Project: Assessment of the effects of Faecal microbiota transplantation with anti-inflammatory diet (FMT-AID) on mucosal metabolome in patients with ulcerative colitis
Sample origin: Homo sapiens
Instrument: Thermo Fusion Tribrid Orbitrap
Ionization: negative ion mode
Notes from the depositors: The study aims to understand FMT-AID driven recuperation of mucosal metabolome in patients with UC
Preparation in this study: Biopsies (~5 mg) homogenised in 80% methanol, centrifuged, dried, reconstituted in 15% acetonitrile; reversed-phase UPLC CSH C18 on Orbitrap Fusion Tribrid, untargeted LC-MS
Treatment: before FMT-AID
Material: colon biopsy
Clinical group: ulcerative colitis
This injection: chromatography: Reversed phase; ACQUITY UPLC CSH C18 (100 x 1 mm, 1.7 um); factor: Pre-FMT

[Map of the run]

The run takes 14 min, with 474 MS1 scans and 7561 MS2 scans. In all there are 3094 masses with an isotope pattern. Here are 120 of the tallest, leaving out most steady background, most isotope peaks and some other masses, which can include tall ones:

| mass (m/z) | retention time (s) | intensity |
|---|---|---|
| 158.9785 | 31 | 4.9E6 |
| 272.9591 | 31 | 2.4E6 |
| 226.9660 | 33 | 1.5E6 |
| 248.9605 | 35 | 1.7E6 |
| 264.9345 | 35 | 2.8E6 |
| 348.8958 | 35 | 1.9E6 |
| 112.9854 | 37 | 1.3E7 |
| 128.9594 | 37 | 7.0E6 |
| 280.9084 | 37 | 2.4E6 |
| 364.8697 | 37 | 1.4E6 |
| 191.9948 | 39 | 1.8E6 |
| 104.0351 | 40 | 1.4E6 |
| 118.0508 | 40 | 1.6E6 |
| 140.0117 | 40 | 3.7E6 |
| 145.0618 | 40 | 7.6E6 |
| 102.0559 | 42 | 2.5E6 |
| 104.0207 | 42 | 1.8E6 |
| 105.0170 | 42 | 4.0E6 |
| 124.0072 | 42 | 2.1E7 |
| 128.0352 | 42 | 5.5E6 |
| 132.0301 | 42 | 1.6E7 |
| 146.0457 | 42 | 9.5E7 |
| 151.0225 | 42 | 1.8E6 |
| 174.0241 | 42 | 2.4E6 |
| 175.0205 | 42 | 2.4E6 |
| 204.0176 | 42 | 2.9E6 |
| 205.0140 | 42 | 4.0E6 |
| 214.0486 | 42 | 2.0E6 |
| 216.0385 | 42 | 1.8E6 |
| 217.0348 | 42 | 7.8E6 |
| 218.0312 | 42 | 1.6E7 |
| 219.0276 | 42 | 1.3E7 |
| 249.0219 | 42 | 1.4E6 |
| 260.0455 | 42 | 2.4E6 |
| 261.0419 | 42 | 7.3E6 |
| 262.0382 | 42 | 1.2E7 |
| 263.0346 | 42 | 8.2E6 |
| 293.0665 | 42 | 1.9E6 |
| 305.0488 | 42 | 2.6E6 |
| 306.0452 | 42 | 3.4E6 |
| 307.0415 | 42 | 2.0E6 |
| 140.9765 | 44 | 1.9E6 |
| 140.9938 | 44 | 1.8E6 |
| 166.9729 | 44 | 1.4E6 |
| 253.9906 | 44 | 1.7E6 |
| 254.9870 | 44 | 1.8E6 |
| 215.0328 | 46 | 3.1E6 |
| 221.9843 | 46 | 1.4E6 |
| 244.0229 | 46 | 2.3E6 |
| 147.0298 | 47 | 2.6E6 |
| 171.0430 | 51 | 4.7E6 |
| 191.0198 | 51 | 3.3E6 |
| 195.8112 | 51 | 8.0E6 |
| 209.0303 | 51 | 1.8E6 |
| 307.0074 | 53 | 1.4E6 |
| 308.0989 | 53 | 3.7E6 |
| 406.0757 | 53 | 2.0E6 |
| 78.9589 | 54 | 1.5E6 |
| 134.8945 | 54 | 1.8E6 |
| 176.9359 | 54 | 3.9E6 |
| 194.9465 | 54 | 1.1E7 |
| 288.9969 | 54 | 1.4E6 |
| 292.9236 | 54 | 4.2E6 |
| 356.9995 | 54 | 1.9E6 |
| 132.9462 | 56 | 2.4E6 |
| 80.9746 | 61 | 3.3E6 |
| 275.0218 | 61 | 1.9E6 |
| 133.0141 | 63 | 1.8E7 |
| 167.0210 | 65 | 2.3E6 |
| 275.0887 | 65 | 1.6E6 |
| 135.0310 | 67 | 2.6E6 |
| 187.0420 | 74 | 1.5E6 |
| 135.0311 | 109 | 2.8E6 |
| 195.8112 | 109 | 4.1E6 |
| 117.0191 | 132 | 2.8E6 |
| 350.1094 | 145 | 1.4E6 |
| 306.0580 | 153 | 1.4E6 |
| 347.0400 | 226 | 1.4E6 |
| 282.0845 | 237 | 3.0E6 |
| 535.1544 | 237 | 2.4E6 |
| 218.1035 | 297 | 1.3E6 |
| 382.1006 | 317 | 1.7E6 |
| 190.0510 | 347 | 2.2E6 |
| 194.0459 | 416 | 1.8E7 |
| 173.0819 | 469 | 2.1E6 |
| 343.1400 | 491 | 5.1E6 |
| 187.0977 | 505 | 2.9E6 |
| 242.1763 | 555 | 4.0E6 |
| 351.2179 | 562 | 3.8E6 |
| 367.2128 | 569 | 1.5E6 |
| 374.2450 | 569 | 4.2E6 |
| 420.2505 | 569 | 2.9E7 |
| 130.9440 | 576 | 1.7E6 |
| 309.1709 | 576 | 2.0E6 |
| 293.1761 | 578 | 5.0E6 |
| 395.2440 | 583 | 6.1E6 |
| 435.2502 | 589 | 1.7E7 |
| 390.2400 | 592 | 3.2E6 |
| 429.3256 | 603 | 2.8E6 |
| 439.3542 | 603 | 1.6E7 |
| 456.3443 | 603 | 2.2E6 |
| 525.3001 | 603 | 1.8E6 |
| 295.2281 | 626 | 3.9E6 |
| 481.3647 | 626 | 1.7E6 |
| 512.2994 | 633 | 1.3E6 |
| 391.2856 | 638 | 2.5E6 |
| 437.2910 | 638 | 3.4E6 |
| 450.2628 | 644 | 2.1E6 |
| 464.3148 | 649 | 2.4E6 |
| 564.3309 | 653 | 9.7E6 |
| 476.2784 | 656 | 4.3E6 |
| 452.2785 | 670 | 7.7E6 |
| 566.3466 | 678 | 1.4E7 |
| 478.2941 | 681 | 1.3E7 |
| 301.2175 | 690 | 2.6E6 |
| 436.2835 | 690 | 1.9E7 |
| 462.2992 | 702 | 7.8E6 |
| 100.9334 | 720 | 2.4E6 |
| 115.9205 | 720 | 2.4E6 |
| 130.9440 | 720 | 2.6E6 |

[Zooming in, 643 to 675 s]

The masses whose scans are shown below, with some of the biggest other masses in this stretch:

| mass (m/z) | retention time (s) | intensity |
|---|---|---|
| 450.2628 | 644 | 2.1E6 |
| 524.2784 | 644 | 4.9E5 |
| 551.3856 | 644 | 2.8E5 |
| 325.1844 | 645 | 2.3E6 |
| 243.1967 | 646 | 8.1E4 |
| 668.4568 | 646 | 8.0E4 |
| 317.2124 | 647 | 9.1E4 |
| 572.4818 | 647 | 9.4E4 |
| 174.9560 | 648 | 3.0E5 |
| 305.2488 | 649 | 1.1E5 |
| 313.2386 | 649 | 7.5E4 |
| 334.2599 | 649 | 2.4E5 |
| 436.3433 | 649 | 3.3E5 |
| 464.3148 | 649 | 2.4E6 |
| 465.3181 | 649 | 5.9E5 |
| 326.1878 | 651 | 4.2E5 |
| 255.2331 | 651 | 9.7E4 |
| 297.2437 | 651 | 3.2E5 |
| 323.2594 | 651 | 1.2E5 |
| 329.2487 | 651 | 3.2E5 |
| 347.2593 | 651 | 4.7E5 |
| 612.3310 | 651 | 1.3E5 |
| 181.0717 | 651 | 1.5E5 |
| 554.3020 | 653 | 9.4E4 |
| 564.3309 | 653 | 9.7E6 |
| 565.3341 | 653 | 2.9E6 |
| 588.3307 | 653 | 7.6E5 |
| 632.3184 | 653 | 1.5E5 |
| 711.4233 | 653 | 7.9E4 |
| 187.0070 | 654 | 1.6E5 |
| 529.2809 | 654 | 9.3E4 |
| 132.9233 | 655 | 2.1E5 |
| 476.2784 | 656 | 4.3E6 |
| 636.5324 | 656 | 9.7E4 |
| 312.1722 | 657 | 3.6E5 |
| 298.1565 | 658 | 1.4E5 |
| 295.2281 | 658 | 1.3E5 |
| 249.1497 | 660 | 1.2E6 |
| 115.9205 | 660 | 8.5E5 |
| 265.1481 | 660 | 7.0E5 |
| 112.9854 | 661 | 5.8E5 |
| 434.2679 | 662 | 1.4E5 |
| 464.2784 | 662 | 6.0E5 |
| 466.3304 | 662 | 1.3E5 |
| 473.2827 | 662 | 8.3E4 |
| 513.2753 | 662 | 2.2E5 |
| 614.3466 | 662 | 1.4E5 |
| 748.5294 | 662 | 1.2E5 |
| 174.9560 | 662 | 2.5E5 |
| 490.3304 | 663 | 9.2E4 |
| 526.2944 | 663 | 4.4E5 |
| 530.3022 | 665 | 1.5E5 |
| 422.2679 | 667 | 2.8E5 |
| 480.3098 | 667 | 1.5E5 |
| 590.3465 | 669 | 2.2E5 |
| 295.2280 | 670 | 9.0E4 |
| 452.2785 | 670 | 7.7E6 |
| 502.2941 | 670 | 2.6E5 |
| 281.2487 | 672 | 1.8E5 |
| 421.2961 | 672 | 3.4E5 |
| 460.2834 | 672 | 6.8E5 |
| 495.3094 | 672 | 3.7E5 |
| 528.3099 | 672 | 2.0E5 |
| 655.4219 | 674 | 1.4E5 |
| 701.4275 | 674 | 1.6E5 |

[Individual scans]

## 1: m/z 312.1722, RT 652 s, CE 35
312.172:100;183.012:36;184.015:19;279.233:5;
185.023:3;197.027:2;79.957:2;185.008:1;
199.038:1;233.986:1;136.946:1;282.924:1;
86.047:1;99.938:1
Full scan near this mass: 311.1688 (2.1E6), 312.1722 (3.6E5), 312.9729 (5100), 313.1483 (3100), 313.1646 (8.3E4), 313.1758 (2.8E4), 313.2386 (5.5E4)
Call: Likely formula C17H28O3S ([M-H]-, ion C17H27O3S-). Class: Benzene and substituted derivatives. The selected precursor is its M+1 isotope peak.

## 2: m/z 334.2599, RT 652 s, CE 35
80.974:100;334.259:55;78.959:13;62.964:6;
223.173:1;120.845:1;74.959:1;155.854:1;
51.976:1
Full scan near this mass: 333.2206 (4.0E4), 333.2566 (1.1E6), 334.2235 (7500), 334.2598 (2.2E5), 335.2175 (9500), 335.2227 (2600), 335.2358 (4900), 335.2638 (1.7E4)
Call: Likely formula C18H39O3P ([M-H]-, ion C18H38O3P-). The selected precursor is its M+1 isotope peak.

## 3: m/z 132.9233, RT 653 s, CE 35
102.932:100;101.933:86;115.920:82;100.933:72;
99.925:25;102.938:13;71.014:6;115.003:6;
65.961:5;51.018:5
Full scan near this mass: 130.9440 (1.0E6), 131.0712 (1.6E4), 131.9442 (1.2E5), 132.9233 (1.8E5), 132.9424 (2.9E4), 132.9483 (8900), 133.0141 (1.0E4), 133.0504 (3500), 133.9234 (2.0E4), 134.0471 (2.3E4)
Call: Likely inorganic or metal-containing ion.

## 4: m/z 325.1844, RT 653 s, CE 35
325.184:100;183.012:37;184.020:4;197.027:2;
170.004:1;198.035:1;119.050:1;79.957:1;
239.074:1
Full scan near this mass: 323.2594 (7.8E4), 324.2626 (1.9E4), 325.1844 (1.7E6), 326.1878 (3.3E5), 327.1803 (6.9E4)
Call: Tentatively 4-dodecan-6-ylbenzenesulfonic acid, CCCCCCC(CCCCC)c1ccc(S(=O)(=O)O)cc1 or a related isomer (C18H30O3S, [M-H]-). Class: Benzene and substituted derivatives.
Fragment ions: 183.012 = C8H7O3S-; 184.020 = C8H8O3S-•; 197.027 = C9H9O3S-; 325.184 = C18H29O3S- (precursor)

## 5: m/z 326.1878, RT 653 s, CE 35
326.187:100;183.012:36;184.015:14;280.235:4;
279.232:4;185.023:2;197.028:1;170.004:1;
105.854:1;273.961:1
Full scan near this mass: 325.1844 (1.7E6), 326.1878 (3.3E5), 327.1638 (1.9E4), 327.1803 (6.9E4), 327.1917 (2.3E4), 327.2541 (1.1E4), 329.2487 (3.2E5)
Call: Tentatively 4-dodecan-6-ylbenzenesulfonic acid, CCCCCCC(CCCCC)c1ccc(S(=O)(=O)O)cc1 or a related isomer (C18H30O3S, [M-H]-). Class: Benzene and substituted derivatives. The selected precursor is its M+1 isotope peak.

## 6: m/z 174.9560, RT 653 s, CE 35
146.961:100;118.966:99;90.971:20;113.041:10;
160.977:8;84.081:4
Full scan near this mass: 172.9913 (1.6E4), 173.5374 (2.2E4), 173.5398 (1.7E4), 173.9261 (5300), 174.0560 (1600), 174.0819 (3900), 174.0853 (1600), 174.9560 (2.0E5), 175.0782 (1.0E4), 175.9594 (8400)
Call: Reads as calcium adduct ion (CaC3H3O6-).

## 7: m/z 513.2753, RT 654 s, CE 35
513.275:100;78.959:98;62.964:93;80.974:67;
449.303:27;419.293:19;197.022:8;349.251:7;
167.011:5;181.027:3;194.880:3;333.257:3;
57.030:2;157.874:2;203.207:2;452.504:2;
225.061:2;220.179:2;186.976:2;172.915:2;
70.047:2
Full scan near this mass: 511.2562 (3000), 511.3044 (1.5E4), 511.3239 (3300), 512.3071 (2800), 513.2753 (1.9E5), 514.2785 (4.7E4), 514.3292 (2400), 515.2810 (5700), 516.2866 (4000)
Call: Formula candidates: C23H47O8P2- 0.89. Under C23H47O8P2-: fragments: 419.293 C22H44O5P-, 349.251 C18H38O4P-, 167.011 C4H8O5P-, 80.974 H2O3P-, 78.959 O3P-.

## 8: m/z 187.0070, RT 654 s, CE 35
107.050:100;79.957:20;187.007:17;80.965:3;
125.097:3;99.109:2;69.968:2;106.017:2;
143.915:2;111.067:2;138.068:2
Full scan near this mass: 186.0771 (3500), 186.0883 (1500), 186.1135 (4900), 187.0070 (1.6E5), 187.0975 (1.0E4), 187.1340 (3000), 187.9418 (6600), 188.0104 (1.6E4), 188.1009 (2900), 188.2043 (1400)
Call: [M-H]- of C7H8O4S, probably p-Cresol sulfate, Cc1ccc(OS(=O)(=O)O)cc1. Class: Organic sulfuric acids and derivatives.
Structure candidates for C7H8O4S [M-H]-, most likely first: p-Cresol sulfate, Cc1ccc(OS(=O)(=O)O)cc1, p=0.73; o-cresol sulfate, Cc1ccccc1OS(=O)(=O)O, p=0.05; other, p=0.22
Fragment ions: 107.050 = C7H7O- (piece *Oc1ccc(C)cc1); 187.007 = C7H7O4S- (precursor)

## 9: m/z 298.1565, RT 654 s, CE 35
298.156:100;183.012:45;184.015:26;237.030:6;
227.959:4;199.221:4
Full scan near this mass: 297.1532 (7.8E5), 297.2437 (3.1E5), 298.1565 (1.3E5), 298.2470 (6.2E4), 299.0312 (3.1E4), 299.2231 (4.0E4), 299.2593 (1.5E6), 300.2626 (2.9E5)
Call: Likely formula C16H26O3S ([M-H]-, ion C16H25O3S-). Class: Benzene and substituted derivatives. The selected precursor is its M+1 isotope peak.

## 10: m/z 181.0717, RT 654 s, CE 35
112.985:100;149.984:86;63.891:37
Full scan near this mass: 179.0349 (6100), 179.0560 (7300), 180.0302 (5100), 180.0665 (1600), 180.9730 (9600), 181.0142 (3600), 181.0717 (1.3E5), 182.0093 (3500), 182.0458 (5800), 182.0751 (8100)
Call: Best ion formula, uncertain: C6H13O6-. A better scan would help confirm this. Much of the strong signal is not assigned to this ion.

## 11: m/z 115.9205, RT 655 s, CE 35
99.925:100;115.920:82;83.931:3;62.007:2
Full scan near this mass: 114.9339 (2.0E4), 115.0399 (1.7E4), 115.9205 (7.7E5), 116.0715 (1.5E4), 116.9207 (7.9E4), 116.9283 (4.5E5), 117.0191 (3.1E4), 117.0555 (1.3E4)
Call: Likely inorganic or metal-containing ion. A better scan would help confirm this.

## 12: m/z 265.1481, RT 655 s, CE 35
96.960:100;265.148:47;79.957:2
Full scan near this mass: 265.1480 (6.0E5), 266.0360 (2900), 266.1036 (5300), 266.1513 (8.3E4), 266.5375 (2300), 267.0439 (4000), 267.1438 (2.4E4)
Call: Likely Dodecyl sulfate, CCCCCCCCCCCCOS(=O)(=O)O or a close isomer (C12H26O4S, [M-H]-). Class: Organic sulfuric acids and derivatives.
Fragment ions: 96.960 = HO4S-; 265.148 = C12H25O4S- (precursor)

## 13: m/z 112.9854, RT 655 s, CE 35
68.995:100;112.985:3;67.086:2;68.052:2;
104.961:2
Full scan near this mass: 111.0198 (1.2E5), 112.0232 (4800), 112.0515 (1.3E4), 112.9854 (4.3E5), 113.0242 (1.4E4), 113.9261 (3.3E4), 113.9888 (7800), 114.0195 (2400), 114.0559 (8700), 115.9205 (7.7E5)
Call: Best ion formula, uncertain: C2F3O2-.
Structure candidates for C2HF3O2 [M-H]-, most likely first: Trifluoroacetic acid, O=C(O)C(F)(F)F, p=0.49; other, p=0.51
Fragment ions: 68.995 = CF3- loss of CO2; 112.985 = C2F3O2- (precursor)

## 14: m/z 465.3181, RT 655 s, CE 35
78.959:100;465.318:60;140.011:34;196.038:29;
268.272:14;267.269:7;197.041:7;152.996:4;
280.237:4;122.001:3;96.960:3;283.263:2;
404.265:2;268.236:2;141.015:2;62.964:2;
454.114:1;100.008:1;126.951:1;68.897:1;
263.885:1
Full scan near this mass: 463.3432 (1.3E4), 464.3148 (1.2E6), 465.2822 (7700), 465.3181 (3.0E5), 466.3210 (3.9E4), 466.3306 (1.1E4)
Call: Tentatively the lipid LPE O-18:1 (C23H48NO6P, [M-H]-). The selected precursor is its M+1 isotope peak.

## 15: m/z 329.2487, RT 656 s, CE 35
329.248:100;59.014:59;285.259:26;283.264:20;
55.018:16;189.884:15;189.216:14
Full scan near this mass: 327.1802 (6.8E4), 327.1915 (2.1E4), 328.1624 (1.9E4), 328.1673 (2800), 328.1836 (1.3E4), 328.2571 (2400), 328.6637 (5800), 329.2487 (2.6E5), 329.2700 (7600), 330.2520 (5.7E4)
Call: Likely the lipid FA 22:5 (C22H34O2, [M-H]-).
Fragment ions: 55.018 = C3H3O-; 59.014 = C2H3O2-; 285.259 = C21H33- loss of CO2; 329.248 = C22H33O2- (precursor)

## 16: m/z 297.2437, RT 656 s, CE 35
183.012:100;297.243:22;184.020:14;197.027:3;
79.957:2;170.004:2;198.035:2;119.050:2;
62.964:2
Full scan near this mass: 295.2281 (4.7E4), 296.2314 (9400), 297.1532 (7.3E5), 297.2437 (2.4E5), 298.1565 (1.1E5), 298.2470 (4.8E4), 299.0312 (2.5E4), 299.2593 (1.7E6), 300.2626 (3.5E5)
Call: Likely formula C18H34O3 ([M-H]-, ion C18H33O3-). The spectrum may be mixed.

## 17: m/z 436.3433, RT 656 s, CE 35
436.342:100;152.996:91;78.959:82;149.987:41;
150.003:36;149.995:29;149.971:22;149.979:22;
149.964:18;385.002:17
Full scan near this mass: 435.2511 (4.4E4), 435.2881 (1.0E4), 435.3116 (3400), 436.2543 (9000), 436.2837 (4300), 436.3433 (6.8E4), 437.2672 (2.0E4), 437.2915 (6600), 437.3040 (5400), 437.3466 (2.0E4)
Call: Composition C26H46NO4-; not identified further. A better scan would help confirm this. Much of the strong signal is not assigned to this ion.

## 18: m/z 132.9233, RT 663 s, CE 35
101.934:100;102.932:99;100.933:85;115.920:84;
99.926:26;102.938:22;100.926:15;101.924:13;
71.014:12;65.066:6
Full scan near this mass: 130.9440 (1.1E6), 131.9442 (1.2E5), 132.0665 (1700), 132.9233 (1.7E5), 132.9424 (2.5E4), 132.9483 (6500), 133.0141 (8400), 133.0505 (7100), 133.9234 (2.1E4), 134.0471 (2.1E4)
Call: Likely inorganic or metal-containing ion.

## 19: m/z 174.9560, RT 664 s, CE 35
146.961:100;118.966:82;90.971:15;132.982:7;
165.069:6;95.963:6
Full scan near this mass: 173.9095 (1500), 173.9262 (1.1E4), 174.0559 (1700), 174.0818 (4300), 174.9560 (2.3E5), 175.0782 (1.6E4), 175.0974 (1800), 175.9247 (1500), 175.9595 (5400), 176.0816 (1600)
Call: Reads as calcium adduct ion (CaC3H3O6-).

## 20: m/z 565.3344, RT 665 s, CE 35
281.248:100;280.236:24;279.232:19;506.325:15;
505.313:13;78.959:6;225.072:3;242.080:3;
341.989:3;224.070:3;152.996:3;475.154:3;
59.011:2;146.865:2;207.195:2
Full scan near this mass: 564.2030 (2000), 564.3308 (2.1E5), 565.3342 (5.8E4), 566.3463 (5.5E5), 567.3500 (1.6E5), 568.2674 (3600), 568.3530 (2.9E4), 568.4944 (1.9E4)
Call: Composition C27H51NO9P-; not identified further. The selected precursor is its M+1 isotope peak.

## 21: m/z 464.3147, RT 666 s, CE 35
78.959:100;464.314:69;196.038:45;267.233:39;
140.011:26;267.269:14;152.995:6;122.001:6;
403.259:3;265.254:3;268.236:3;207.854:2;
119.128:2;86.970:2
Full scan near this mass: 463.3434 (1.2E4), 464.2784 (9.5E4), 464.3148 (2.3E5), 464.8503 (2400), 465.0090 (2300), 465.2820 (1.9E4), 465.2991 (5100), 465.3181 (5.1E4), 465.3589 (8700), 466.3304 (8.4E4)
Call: Likely formula C23H48NO6P ([M-H]-, ion C23H47NO6P-).
Fragment ions: 78.959 = O3P-; 122.001 = C2H5NO3P-; 140.011 = C2H7NO4P-; 152.995 = C3H6O5P-; 196.038 = C5H11NO5P-; 267.233 = C17H31O2-; 267.269 = C18H35O-; 464.314 = C23H47NO6P- (precursor)

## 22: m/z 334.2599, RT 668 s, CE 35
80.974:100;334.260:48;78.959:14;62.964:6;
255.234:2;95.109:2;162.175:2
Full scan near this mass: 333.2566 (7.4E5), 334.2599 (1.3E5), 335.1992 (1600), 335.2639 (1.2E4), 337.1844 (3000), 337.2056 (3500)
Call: Likely formula C18H39O3P ([M-H]-, ion C18H38O3P-). The selected precursor is its M+1 isotope peak.

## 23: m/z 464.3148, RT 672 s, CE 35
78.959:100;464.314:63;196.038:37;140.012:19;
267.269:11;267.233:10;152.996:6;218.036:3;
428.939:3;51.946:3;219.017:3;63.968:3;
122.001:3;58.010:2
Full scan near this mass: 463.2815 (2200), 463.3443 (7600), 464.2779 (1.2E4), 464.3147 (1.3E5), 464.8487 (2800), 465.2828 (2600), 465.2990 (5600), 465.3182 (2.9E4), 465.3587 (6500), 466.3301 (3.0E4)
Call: Likely formula C23H48NO6P ([M-H]-, ion C23H47NO6P-). Class: Glycerophospholipids.
Fragment ions: 78.959 = O3P-; 140.012 = C2H7NO4P-; 152.996 = C3H6O5P-; 196.038 = C5H11NO5P-; 267.233 = C17H31O2-; 267.269 = C18H35O-; 464.314 = C23H47NO6P- (precursor)

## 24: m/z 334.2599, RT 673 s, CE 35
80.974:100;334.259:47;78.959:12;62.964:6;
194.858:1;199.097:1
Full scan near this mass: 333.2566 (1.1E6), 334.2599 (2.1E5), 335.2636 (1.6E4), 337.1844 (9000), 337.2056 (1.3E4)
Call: Likely formula C18H39O3P ([M-H]-, ion C18H38O3P-). The selected precursor is its M+1 isotope peak.

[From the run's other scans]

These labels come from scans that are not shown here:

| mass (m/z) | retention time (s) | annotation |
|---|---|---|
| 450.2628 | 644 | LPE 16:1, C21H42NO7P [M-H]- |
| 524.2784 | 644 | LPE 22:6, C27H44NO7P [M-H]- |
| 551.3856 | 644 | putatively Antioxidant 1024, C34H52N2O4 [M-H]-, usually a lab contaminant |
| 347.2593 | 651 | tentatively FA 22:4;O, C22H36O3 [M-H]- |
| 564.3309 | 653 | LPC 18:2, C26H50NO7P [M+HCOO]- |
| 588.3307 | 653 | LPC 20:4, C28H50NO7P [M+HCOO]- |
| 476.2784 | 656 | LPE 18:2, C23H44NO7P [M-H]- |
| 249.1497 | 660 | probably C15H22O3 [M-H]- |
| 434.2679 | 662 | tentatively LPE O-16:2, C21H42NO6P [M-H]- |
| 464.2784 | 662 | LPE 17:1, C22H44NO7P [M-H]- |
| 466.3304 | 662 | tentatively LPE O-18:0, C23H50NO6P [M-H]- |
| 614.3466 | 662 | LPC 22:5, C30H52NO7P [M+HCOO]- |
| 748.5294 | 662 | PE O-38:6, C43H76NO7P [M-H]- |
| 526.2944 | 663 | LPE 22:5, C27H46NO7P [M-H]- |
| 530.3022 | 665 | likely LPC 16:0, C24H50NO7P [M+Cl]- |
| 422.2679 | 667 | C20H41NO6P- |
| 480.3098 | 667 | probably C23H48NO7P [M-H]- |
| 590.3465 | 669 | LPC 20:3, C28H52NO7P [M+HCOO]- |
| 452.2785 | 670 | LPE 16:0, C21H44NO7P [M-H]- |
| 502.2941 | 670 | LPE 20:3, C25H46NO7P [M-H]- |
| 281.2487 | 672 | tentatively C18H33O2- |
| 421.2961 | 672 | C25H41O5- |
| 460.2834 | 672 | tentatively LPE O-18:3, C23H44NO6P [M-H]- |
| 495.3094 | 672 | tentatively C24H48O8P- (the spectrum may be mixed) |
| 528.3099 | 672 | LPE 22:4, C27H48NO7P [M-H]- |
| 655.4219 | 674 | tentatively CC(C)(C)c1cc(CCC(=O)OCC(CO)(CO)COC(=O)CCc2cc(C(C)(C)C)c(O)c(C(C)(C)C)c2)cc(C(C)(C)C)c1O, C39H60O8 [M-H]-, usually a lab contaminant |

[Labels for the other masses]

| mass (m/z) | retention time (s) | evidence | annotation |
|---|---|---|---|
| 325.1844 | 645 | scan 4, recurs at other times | tentatively 4-dodecan-6-ylbenzenesulfonic acid or an isomer, C18H30O3S [M-H]-, usually a lab contaminant (perhaps background, or a peak's tail) |
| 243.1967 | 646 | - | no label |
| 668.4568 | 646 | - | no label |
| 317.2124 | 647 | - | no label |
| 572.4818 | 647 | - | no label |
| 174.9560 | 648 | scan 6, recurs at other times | probably a calcium adduct ion (perhaps background, or a peak's tail) |
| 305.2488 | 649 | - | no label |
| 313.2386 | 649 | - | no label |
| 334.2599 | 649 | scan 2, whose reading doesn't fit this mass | no label |
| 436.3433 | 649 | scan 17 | probably C26H46NO4- (the spectrum may be mixed) |
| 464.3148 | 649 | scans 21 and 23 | probably C23H48NO6P [M-H]- |
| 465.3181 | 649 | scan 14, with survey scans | probably an isotope peak of 464.3148 |
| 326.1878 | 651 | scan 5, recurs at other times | perhaps an isotope peak of C18H29O3S- (perhaps background, or a peak's tail) |
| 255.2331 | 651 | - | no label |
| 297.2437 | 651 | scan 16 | probably C18H34O3 [M-H]- (the spectrum may be mixed) |
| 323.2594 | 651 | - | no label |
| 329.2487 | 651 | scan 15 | likely FA 22:5, C22H34O2 [M-H]- |
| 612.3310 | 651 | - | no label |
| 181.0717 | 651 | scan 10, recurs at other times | tentatively C6H13O6- (the spectrum may be mixed) (perhaps background, or a peak's tail) |
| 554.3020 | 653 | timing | probably [M+Cl]- of the molecule that gives 564.3309 (LPC 18:2) |
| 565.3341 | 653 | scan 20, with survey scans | probably an isotope peak of 564.3309 |
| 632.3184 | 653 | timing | probably [M+HCOO+HCOONa]- of the molecule that gives 564.3309 (LPC 18:2) |
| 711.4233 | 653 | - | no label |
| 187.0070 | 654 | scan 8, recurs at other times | likely p-Cresol sulfate, C7H8O4S [M-H]- (perhaps background, or a peak's tail) |
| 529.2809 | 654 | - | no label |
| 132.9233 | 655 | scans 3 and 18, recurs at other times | probably an inorganic or metal-containing ion (perhaps background, or a peak's tail) |
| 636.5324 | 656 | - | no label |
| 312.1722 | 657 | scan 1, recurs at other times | perhaps an isotope peak of C17H27O3S- (perhaps background, or a peak's tail) |
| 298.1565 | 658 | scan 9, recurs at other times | perhaps an isotope peak of C16H25O3S- (perhaps background, or a peak's tail) |
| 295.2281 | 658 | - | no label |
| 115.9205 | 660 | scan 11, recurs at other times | probably an inorganic or metal-containing ion (perhaps background, or a peak's tail) |
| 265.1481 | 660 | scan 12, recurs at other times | likely Dodecyl sulfate or an isomer, C12H26O4S [M-H]-, usually a lab contaminant (perhaps background, or a peak's tail) |
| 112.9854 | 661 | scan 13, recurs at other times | tentatively C2F3O2- (perhaps background, or a peak's tail) |
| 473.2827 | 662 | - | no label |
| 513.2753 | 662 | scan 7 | no label |
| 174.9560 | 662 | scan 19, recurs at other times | probably a calcium adduct ion (perhaps background, or a peak's tail) |
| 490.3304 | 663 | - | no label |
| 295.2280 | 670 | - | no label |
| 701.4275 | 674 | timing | probably [M+HCOO]- of the molecule that gives 655.4219 (C39H60O8), usually a lab contaminant |

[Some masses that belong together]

- At 653 s, 3 masses probably come from one molecule, LPC 18:2 (C26H50NO7P): 564.3309 [M+HCOO]-, 554.3020 [M+Cl]- and 632.3184 [M+HCOO+HCOONa]-.
- At 674 s, 2 masses probably come from one molecule, tentatively CC(C)(C)c1cc(CCC(=O)OCC(CO)(CO)COC(=O)CCc2cc(C(C)(C)C)c(O)c(C(C)(C)C)c2)cc(C(C)(C)C)c1O (C39H60O8), usually a lab contaminant: 655.4219 [M-H]- and 701.4275 [M+HCOO]-.